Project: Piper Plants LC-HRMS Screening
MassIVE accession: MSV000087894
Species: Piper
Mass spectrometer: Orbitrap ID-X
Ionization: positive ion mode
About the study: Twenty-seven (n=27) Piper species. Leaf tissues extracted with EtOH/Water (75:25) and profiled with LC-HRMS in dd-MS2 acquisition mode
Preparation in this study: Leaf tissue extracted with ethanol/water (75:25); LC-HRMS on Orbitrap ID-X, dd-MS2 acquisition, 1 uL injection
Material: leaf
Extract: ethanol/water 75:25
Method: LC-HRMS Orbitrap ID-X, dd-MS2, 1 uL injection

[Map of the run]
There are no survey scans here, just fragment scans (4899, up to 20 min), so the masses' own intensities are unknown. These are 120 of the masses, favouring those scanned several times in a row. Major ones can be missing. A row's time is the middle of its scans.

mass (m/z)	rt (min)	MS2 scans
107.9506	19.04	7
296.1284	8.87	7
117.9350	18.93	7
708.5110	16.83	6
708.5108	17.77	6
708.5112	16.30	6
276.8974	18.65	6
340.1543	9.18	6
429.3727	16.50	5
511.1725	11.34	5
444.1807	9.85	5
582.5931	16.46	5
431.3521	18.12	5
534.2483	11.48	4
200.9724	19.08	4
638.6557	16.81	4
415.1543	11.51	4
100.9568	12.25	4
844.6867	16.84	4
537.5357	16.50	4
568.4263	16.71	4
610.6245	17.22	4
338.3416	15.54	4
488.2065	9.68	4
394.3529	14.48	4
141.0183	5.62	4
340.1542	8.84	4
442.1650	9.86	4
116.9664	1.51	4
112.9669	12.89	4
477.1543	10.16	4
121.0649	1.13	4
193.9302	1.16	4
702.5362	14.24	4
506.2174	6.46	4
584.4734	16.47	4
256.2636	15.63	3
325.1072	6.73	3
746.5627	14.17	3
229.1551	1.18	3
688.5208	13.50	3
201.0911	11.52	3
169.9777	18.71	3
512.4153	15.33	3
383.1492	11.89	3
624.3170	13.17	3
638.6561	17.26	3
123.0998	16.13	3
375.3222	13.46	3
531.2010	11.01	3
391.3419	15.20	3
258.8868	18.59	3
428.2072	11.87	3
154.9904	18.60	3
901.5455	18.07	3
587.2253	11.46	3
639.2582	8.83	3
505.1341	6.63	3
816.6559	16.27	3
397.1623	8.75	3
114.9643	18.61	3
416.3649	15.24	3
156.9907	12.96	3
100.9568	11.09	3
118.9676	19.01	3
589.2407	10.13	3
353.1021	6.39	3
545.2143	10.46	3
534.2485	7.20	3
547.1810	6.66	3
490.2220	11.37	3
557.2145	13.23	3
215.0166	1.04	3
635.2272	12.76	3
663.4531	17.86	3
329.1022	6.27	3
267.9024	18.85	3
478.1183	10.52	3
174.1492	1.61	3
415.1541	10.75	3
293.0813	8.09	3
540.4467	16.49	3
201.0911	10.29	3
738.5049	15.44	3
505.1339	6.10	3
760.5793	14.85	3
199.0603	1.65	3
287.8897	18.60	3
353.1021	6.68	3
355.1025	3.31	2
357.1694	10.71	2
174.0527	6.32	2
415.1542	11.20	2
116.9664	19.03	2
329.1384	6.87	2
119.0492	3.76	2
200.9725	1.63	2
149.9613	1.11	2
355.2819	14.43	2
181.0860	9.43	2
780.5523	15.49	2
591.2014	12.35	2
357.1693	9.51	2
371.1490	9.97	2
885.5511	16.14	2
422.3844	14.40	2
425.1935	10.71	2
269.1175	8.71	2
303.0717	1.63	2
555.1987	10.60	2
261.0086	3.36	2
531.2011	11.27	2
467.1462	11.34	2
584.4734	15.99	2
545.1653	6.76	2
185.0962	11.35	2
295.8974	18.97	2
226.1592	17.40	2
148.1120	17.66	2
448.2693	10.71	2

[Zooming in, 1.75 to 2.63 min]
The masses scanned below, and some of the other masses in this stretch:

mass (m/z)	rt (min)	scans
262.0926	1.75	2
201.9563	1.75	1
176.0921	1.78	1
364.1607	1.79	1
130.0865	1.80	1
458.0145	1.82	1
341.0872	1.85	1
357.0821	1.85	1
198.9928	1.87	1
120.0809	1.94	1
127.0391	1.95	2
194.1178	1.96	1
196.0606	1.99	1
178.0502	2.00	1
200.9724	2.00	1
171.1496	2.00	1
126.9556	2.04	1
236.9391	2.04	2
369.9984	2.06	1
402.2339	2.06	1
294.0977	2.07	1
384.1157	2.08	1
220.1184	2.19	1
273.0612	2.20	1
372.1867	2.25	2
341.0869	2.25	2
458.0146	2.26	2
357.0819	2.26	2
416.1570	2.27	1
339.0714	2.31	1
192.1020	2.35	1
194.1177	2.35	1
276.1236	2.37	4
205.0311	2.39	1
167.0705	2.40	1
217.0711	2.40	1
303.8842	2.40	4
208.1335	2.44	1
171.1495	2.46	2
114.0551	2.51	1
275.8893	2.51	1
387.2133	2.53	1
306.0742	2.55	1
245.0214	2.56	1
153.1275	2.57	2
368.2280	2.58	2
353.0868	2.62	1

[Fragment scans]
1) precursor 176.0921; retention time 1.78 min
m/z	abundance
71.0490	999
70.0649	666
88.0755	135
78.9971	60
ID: C7H14NO4+; most likely C7H13NO4 as [M+H]+. No structure assigned. Estimated probability 0.99.
Fragment ions:
- 70.0649 C4H8N+
- 71.0490 C4H7O+
- 88.0755 C4H10NO+ (loss of C3H4O3)
Candidates for C7H13NO4 [M+H]+, with the chance of each:
- 5-acetamido-2-hydroxypentanoic acid, CC(=O)NCCCC(O)C(=O)O (14%)
- 2-acetamido-5-hydroxypentanoic acid, CC(=O)NC(CCCO)C(=O)O (in silico) (8%)
- not listed (78%)

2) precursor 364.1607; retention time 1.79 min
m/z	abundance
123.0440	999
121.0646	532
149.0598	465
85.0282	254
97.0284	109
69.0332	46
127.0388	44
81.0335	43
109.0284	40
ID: C15H26NO9+; most likely C15H22O9 as [M+NH4]+. No structure assigned. Estimated probability 0.98.
Fragment ions:
- 69.0332 C4H5O+
- 81.0335 C5H5O+
- 85.0282 C4H5O2+
- 97.0284 C5H5O2+
- 109.0284 C6H5O2+
- 121.0646 C8H9O+
- 123.0440 C7H7O2+
- 127.0388 C6H7O3+
- 149.0598 C9H9O2+

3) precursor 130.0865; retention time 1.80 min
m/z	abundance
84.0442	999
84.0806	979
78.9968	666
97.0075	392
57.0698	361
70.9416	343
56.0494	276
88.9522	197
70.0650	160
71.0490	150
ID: The ion is C6H12NO2+. Estimated probability 1.00.
Fragment ions:
- 56.0494 C3H6N+ (loss of C3H6O2)
- 57.0698 C4H9+ (loss of C2H3NO2)
- 70.0650 C4H8N+ (loss of C2H4O2)
- 71.0490 C4H7O+ (loss of C2H5NO)
- 84.0442 C4H6NO+ (loss of C2H6O)
- 84.0806 C5H10N+ (loss of CH2O2)
Candidates for C6H11NO2 [M+H]+, with the chance of each:
- Pipecolic acid, O=C(O)C1CCCCN1 (27%)
- 2-iminohexanoic acid, CCCCC(=N)C(=O)O (4%)
- 2-imino-3-methylpentanoic acid, CCC(C)C(=N)C(=O)O (3%)
- not listed (66%)

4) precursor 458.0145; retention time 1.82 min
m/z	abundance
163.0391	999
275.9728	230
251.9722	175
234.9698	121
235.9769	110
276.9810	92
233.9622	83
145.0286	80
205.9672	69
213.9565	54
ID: Likely inorganic or metal-containing ion. Estimated probability 0.80.

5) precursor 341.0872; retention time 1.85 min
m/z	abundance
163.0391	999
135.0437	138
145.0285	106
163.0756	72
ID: The ion is C15H17O9+. Estimated probability 0.98.
Fragment ions:
- 135.0437 C8H7O2+
- 145.0285 C9H5O2+
- 163.0391 C9H7O3+
- 163.0756 C10H11O2+

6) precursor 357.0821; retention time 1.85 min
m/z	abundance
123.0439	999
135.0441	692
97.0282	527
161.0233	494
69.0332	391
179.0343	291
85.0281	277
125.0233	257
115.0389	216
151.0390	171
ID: The ion is C15H17O10+. Estimated probability 1.00.
Fragment ions:
- 69.0332 C4H5O+
- 85.0281 C4H5O2+
- 97.0282 C5H5O2+
- 115.0389 C5H7O3+
- 123.0439 C7H7O2+
- 125.0233 C6H5O3+
- 135.0441 C8H7O2+
- 151.0390 C8H7O3+
- 161.0233 C9H5O3+
- 179.0343 C9H7O4+

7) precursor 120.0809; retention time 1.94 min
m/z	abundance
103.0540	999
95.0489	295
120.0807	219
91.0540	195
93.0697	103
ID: The ion is C8H10N+. Estimated probability 1.00.
Fragment ions:
- 91.0540 C7H7+ (loss of CH3N)
- 93.0697 C7H9+ (loss of HCN)
- 103.0540 C8H7+ (loss of NH3)
- 120.0807 C8H10N+ precursor

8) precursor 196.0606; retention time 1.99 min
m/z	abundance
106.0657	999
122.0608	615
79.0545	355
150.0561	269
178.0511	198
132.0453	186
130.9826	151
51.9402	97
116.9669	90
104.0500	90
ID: C9H10NO4+; most likely C9H9NO4 as [M+H]+. No structure assigned. Estimated probability 0.83.
Fragment ions:
- 79.0545 C6H7+
- 104.0500 C7H6N+ (loss of C2H4O4)
- 106.0657 C7H8N+ (loss of C2H2O4)
- 122.0608 C7H8NO+ (loss of C2H2O3)

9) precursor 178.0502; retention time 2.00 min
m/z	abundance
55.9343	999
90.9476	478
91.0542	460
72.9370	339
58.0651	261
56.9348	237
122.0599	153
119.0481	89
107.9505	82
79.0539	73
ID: Elutes with scan 8, and together they fit one molecule, C9H9NO4, as [M+H]+ there and [M+H-H2O]+ here. So this ion is probably C9H8NO3+.

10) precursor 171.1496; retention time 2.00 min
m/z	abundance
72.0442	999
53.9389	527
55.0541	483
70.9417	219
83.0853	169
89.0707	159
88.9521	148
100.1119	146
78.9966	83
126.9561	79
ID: C9H19N2O+; most likely C9H18N2O as [M+H]+. No structure assigned. Estimated probability 0.93.
Fragment ions:
- 55.0541 C4H7+
- 72.0442 C3H6NO+ (loss of C6H13N)
- 83.0853 C6H11+ (loss of C3H8N2O)
- 89.0707 C3H9N2O+ (loss of C6H10)
- 100.1119 C6H14N+ (loss of C3H5NO)
Candidates for C9H18N2O [M+H]+, with the chance of each:
- 3-Cyclohexyl-1,1-dimethylurea, CN(C)C(=O)NC1CCCCC1 (39%)
- not listed (61%)

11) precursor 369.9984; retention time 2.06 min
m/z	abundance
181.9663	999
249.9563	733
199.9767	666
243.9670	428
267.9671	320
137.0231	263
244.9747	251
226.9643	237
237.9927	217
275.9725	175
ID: Likely inorganic or metal-containing ion. Estimated probability 0.80.

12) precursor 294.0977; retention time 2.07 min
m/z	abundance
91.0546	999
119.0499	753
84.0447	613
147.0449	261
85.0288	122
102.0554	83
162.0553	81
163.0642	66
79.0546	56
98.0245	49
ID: C14H16NO6+; most likely C14H15NO6 as [M+H]+. No structure assigned. Estimated probability 0.84.
Fragment ions:
- 79.0546 C6H7+
- 84.0447 C4H6NO+
- 85.0288 C4H5O2+
- 91.0546 C7H7+
- 98.0245 C4H4NO2+
- 102.0554 C4H8NO2+
- 119.0499 C8H7O+
- 162.0553 C9H8NO2+
Candidates for C14H15NO6 [M+H]+, with the chance of each:
- O=C(O)CCC(NC(=O)C=Cc1ccc(O)cc1)C(=O)O (23%)
- not listed (77%)

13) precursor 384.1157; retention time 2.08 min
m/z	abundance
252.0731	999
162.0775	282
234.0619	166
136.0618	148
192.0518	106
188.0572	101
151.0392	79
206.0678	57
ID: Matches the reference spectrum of S-N6-succinyladenosine. Formula C14H17N5O8, ion [M+H]+, structure O=C(O)CC(Nc1ncnc2c1ncn2C1OC(CO)C(O)C1O)C(=O)O.
Fragment ions:
- 136.0618 C5H6N5+ protonated adenine
- 162.0775 C7H8N5+
- 188.0572 C8H6N5O+
- 192.0518 C7H6N5O2+
- 206.0678 C8H8N5O2+
- 234.0619 C9H8N5O3+
- 252.0731 C9H10N5O4+ (*n1cnc2c(NC(CC(=O)O)C(=O)O)ncnc21)

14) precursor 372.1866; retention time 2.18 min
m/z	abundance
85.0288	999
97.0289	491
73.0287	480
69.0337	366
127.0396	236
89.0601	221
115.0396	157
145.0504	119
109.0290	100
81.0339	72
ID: C14H30NO10+; most likely C14H26O10 as [M+NH4]+. No structure assigned. Estimated probability 0.94. Class: Organooxygen compounds.
Fragment ions:
- 69.0337 C4H5O+
- 73.0287 C3H5O2+
- 81.0339 C5H5O+
- 85.0288 C4H5O2+
- 89.0601 C4H9O2+
- 97.0289 C5H5O2+
- 109.0290 C6H5O2+
- 115.0396 C5H7O3+
- 127.0396 C6H7O3+
Candidates for C14H26O10 [M+NH4]+, with the chance of each:
- CCCOC1OC(COC2OCC(O)C(O)C2O)C(O)C(O)C1O (24%)
- CC(C)OC1OC(COC2OCC(O)C(O)C2O)C(O)C(O)C1O (4%)
- not listed (72%)

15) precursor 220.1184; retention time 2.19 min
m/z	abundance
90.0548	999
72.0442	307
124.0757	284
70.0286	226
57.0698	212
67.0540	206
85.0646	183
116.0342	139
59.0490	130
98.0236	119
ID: [M+H]+, C9H17NO5, CC(C)(CO)C(O)C(=O)NCCC(=O)O, pantothenic acid [level 2]. (Organooxygen compounds).
Fragment ions:
- 57.0698 C4H9+
- 59.0490 C3H7O+
- 67.0540 C5H7+
- 70.0286 C3H4NO+
- 72.0442 C3H6NO+
- 85.0646 C5H9O+
- 90.0548 C3H8NO2+
- 98.0236 C4H4NO2+
- 116.0342 C4H6NO3+ (*C(=O)NCCC(=O)O)
- 124.0757 C7H10NO+

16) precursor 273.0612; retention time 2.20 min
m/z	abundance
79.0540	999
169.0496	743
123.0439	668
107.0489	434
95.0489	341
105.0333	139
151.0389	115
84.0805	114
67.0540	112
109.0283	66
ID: Fragments with one fitting formula: 169.0496 C8H9O4+, 123.0439 C7H7O2+, 109.0283 C6H5O2+, 107.0489 C7H7O+, 95.0489 C6H7O+, 79.0540 C6H7+, 67.0540 C5H7+.

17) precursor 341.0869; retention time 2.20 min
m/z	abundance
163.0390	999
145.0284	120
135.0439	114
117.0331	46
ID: The ion is C15H17O9+. Estimated probability 0.98.
Fragment ions:
- 117.0331 C8H5O+
- 135.0439 C8H7O2+
- 145.0284 C9H5O2+
- 163.0390 C9H7O3+

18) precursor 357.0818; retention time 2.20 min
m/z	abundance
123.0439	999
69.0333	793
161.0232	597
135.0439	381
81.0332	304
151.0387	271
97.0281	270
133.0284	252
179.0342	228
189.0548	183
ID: The ion is C15H17O10+. Estimated probability 1.00.
Fragment ions:
- 69.0333 C4H5O+
- 81.0332 C5H5O+
- 97.0281 C5H5O2+
- 123.0439 C7H7O2+
- 133.0284 C8H5O2+
- 135.0439 C8H7O2+
- 151.0387 C8H7O3+
- 161.0232 C9H5O3+
- 179.0342 C9H7O4+
- 189.0548 C11H9O3+

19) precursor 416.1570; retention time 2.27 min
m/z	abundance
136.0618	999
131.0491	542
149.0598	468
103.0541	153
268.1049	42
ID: Formula candidates: C19H22N5O6+ 0.69. The first would be C19H21N5O6 as [M+H]+. Assuming C19H22N5O6+: assigned ions: 149.0598 C9H9O2+, 136.0618 C5H6N5+, 131.0491 C9H7O+, 103.0541 C8H7+.

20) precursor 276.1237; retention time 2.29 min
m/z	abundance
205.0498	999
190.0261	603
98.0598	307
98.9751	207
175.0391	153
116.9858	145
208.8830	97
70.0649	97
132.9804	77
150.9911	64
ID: C15H18NO4+; most likely C15H17NO4 as [M+H]+. No structure assigned. Estimated probability 0.96.
Fragment ions:
- 70.0649 C4H8N+
- 98.0598 C5H8NO+
- 175.0391 C10H7O3+
- 190.0261 C10H6O4+•
- 205.0498 C11H9O4+ (loss of C4H9N)
Candidates for C15H17NO4 [M+H]+, with the chance of each:
- COc1cc2c(cc1C=CC(=O)N1CCCC1)OCO2 (49%)
- COc1cc(C=CC(=O)N2CCCC2)cc2c1OCO2 (5%)
- not listed (46%)

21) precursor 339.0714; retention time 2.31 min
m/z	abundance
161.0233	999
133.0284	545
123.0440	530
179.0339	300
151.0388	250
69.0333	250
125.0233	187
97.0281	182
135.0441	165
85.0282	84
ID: C15H15O9+; most likely C15H14O9 as [M+H]+. No structure assigned. Estimated probability 0.92. Class: Coumarins and derivatives.
Fragment ions:
- 69.0333 C4H5O+
- 85.0282 C4H5O2+
- 97.0281 C5H5O2+
- 123.0440 C7H7O2+
- 125.0233 C6H5O3+
- 133.0284 C8H5O2+
- 135.0441 C8H7O2+
- 151.0388 C8H7O3+
- 161.0233 C9H5O3+
- 179.0339 C9H7O4+

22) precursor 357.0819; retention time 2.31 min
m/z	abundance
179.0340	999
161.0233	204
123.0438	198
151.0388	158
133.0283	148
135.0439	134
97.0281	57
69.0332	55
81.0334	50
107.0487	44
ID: The ion is C15H17O10+. Estimated probability 1.00.
Fragment ions:
- 69.0332 C4H5O+
- 81.0334 C5H5O+
- 97.0281 C5H5O2+
- 107.0487 C7H7O+
- 123.0438 C7H7O2+
- 133.0283 C8H5O2+
- 135.0439 C8H7O2+
- 151.0388 C8H7O3+
- 161.0233 C9H5O3+
- 179.0340 C9H7O4+

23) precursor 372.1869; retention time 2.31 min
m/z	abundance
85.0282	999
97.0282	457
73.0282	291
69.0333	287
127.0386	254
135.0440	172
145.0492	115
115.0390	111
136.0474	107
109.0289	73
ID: C14H30NO10+; most likely C14H26O10 as [M+NH4]+. No structure assigned. Estimated probability 0.92. Class: Organooxygen compounds.
Fragment ions:
- 69.0333 C4H5O+
- 73.0282 C3H5O2+
- 85.0282 C4H5O2+
- 97.0282 C5H5O2+
- 109.0289 C6H5O2+
- 115.0390 C5H7O3+
- 127.0386 C6H7O3+
- 135.0440 C8H7O2+
- 145.0492 C6H9O4+
Candidates for C14H26O10 [M+NH4]+, with the chance of each:
- CCCOC1OC(COC2OCC(O)C(O)C2O)C(O)C(O)C1O (24%)
- CC(C)OC1OC(COC2OCC(O)C(O)C2O)C(O)C(O)C1O (4%)
- not listed (72%)

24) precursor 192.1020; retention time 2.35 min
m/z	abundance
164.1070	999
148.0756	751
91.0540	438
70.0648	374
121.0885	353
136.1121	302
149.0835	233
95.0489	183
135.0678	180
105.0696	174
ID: The ion is C11H14NO2+. Estimated probability 0.98.
Fragment ions:
- 70.0648 C4H8N+
- 91.0540 C7H7+
- 95.0489 C6H7O+ (loss of C5H7NO)
- 105.0696 C8H9+ (loss of C3H5NO2)
- 121.0885 C8H11N+•
- 135.0678 C8H9NO+•
- 136.1121 C9H14N+ (loss of C2O2)
- 148.0756 C9H10NO+ (loss of C2H4O)
- 149.0835 C9H11NO+•
- 164.1070 C10H14NO+ (loss of CO)

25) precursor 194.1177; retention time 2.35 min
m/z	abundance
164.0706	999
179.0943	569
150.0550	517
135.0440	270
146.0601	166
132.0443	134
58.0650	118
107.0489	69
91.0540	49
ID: The ion is C11H16NO2+. Estimated probability 0.98.
Fragment ions:
- 58.0650 C3H8N+
- 91.0540 C7H7+
- 107.0489 C7H7O+ (loss of C4H9NO)
- 132.0443 C8H6NO+
- 135.0440 C8H7O2+ (loss of C3H9N)
- 146.0601 C9H8NO+
- 150.0550 C8H8NO2+ (loss of C3H8)
- 164.0706 C9H10NO2+ (loss of C2H6)
- 179.0943 C10H13NO2+•

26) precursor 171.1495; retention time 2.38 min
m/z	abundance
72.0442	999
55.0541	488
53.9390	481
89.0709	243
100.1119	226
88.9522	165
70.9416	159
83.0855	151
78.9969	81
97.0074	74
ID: C9H19N2O+; most likely C9H18N2O as [M+H]+. No structure assigned. Estimated probability 0.96.
Fragment ions:
- 55.0541 C4H7+
- 72.0442 C3H6NO+ (loss of C6H13N)
- 83.0855 C6H11+ (loss of C3H8N2O)
- 89.0709 C3H9N2O+ (loss of C6H10)
- 100.1119 C6H14N+ (loss of C3H5NO)
Candidates for C9H18N2O [M+H]+, with the chance of each:
- 3-Cyclohexyl-1,1-dimethylurea, CN(C)C(=O)NC1CCCCC1 (39%)
- not listed (61%)

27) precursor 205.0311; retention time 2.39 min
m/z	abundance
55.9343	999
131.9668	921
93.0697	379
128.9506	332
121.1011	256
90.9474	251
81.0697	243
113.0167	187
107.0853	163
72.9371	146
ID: Likely iron adduct ion: FeC10H13O+. Estimated probability 0.83.

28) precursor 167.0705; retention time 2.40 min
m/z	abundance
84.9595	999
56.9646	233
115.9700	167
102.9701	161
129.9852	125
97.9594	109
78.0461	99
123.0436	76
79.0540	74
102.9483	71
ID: Likely calcium adduct ion: CaC3H15N2O3+. Estimated probability 0.54.

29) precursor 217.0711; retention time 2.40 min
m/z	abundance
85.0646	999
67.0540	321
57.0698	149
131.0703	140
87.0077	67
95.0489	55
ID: Tentative composition C9H13O6+. Estimated probability 0.58.
Fragment ions:
- 57.0698 C4H9+
- 67.0540 C5H7+
- 85.0646 C5H9O+
- 87.0077 C3H3O3+
- 95.0489 C6H7O+
- 131.0703 C6H11O3+ (loss of C3H2O3)

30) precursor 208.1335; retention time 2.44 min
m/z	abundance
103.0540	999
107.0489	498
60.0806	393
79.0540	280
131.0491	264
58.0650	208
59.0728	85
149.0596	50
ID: [M+H]+ of Phenylalanine betaine (C12H17NO2); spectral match. C[N+](C)(C)C(Cc1ccccc1)C(=O)[O-].
Fragment ions:
- 58.0650 C3H8N+
- 60.0806 C3H10N+ protonated trimethylamine
- 79.0540 C6H7+ (*c1ccccc1)
- 103.0540 C8H7+
- 107.0489 C7H7O+
- 131.0491 C9H7O+

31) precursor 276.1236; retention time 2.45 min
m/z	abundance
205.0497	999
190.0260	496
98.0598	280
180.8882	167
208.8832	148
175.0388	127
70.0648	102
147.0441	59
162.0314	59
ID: C15H18NO4+; most likely C15H17NO4 as [M+H]+. No structure assigned. Estimated probability 0.98.
Fragment ions:
- 70.0648 C4H8N+
- 98.0598 C5H8NO+
- 147.0441 C9H7O2+
- 175.0388 C10H7O3+
- 190.0260 C10H6O4+•
- 205.0497 C11H9O4+ (loss of C4H9N)
Candidates for C15H17NO4 [M+H]+, with the chance of each:
- COc1cc2c(cc1C=CC(=O)N1CCCC1)OCO2 (49%)
- COc1cc(C=CC(=O)N2CCCC2)cc2c1OCO2 (5%)
- not listed (46%)

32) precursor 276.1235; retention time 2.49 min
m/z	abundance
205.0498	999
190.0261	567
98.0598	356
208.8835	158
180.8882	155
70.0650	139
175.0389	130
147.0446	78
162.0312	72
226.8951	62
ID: C15H18NO4+; most likely C15H17NO4 as [M+H]+. No structure assigned. Estimated probability 0.98.
Fragment ions:
- 70.0650 C4H8N+
- 98.0598 C5H8NO+
- 147.0446 C9H7O2+
- 175.0389 C10H7O3+
- 190.0261 C10H6O4+•
- 205.0498 C11H9O4+ (loss of C4H9N)
Candidates for C15H17NO4 [M+H]+, with the chance of each:
- COc1cc2c(cc1C=CC(=O)N1CCCC1)OCO2 (49%)
- COc1cc(C=CC(=O)N2CCCC2)cc2c1OCO2 (5%)
- not listed (46%)

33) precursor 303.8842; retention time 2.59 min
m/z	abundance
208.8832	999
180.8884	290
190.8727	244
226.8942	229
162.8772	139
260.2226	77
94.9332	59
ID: Likely inorganic or metal-containing ion. Estimated probability 0.80.

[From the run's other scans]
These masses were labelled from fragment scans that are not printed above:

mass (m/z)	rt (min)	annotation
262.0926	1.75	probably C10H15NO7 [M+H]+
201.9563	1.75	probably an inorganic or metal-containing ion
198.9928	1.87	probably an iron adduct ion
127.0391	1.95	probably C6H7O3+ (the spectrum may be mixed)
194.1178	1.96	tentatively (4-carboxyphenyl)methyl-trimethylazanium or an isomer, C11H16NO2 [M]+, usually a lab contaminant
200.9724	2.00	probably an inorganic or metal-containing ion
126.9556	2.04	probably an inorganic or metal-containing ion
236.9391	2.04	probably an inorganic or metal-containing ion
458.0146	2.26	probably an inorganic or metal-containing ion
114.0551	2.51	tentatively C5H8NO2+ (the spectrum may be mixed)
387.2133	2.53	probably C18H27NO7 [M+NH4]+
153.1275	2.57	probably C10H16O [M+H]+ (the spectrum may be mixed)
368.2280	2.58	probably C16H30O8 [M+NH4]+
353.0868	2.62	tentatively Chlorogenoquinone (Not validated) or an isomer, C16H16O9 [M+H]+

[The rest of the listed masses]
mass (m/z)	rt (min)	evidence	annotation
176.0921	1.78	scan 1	probably C7H13NO4 [M+H]+
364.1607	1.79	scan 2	probably C15H22O9 [M+NH4]+
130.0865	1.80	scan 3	C6H12NO2+
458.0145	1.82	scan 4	probably an inorganic or metal-containing ion
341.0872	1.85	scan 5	C15H17O9+
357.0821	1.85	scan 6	C15H17O10+
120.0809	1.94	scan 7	C8H10N+
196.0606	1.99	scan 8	probably C9H9NO4 [M+H]+
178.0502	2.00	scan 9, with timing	probably [M+H-H2O]+ of the molecule that gives 196.0606 (C9H9NO4)
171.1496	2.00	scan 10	probably C9H18N2O [M+H]+
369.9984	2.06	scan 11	probably an inorganic or metal-containing ion
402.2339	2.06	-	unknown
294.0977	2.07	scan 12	probably C14H15NO6 [M+H]+
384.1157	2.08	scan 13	putatively S-N6-succinyladenosine, C14H17N5O8 [M+H]+
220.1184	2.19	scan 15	putatively pantothenic acid, C9H17NO5 [M+H]+
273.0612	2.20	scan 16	unknown
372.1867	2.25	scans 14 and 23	probably C14H26O10 [M+NH4]+
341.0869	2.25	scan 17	C15H17O9+
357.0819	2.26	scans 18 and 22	C15H17O10+
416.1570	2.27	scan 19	unknown
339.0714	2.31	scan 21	probably C15H14O9 [M+H]+
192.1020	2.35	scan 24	C11H14NO2+
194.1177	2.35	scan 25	C11H16NO2+
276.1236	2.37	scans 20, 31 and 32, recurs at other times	probably C15H17NO4 [M+H]+ (perhaps background, or a peak's tail)
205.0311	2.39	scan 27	probably an iron adduct ion
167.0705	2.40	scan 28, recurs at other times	probably a calcium adduct ion (perhaps background, or a peak's tail)
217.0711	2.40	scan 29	tentatively C9H13O6+
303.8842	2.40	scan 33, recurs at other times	probably an inorganic or metal-containing ion (perhaps background, or a peak's tail)
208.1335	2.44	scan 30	putatively Phenylalanine betaine, C12H17NO2 [M+H]+
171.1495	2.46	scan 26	probably C9H18N2O [M+H]+
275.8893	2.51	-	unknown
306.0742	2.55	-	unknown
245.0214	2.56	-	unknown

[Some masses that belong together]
- At 1.99 min, 2 masses probably come from one molecule, C9H9NO4: 196.0606 [M+H]+ and 178.0502 [M+H-H2O]+.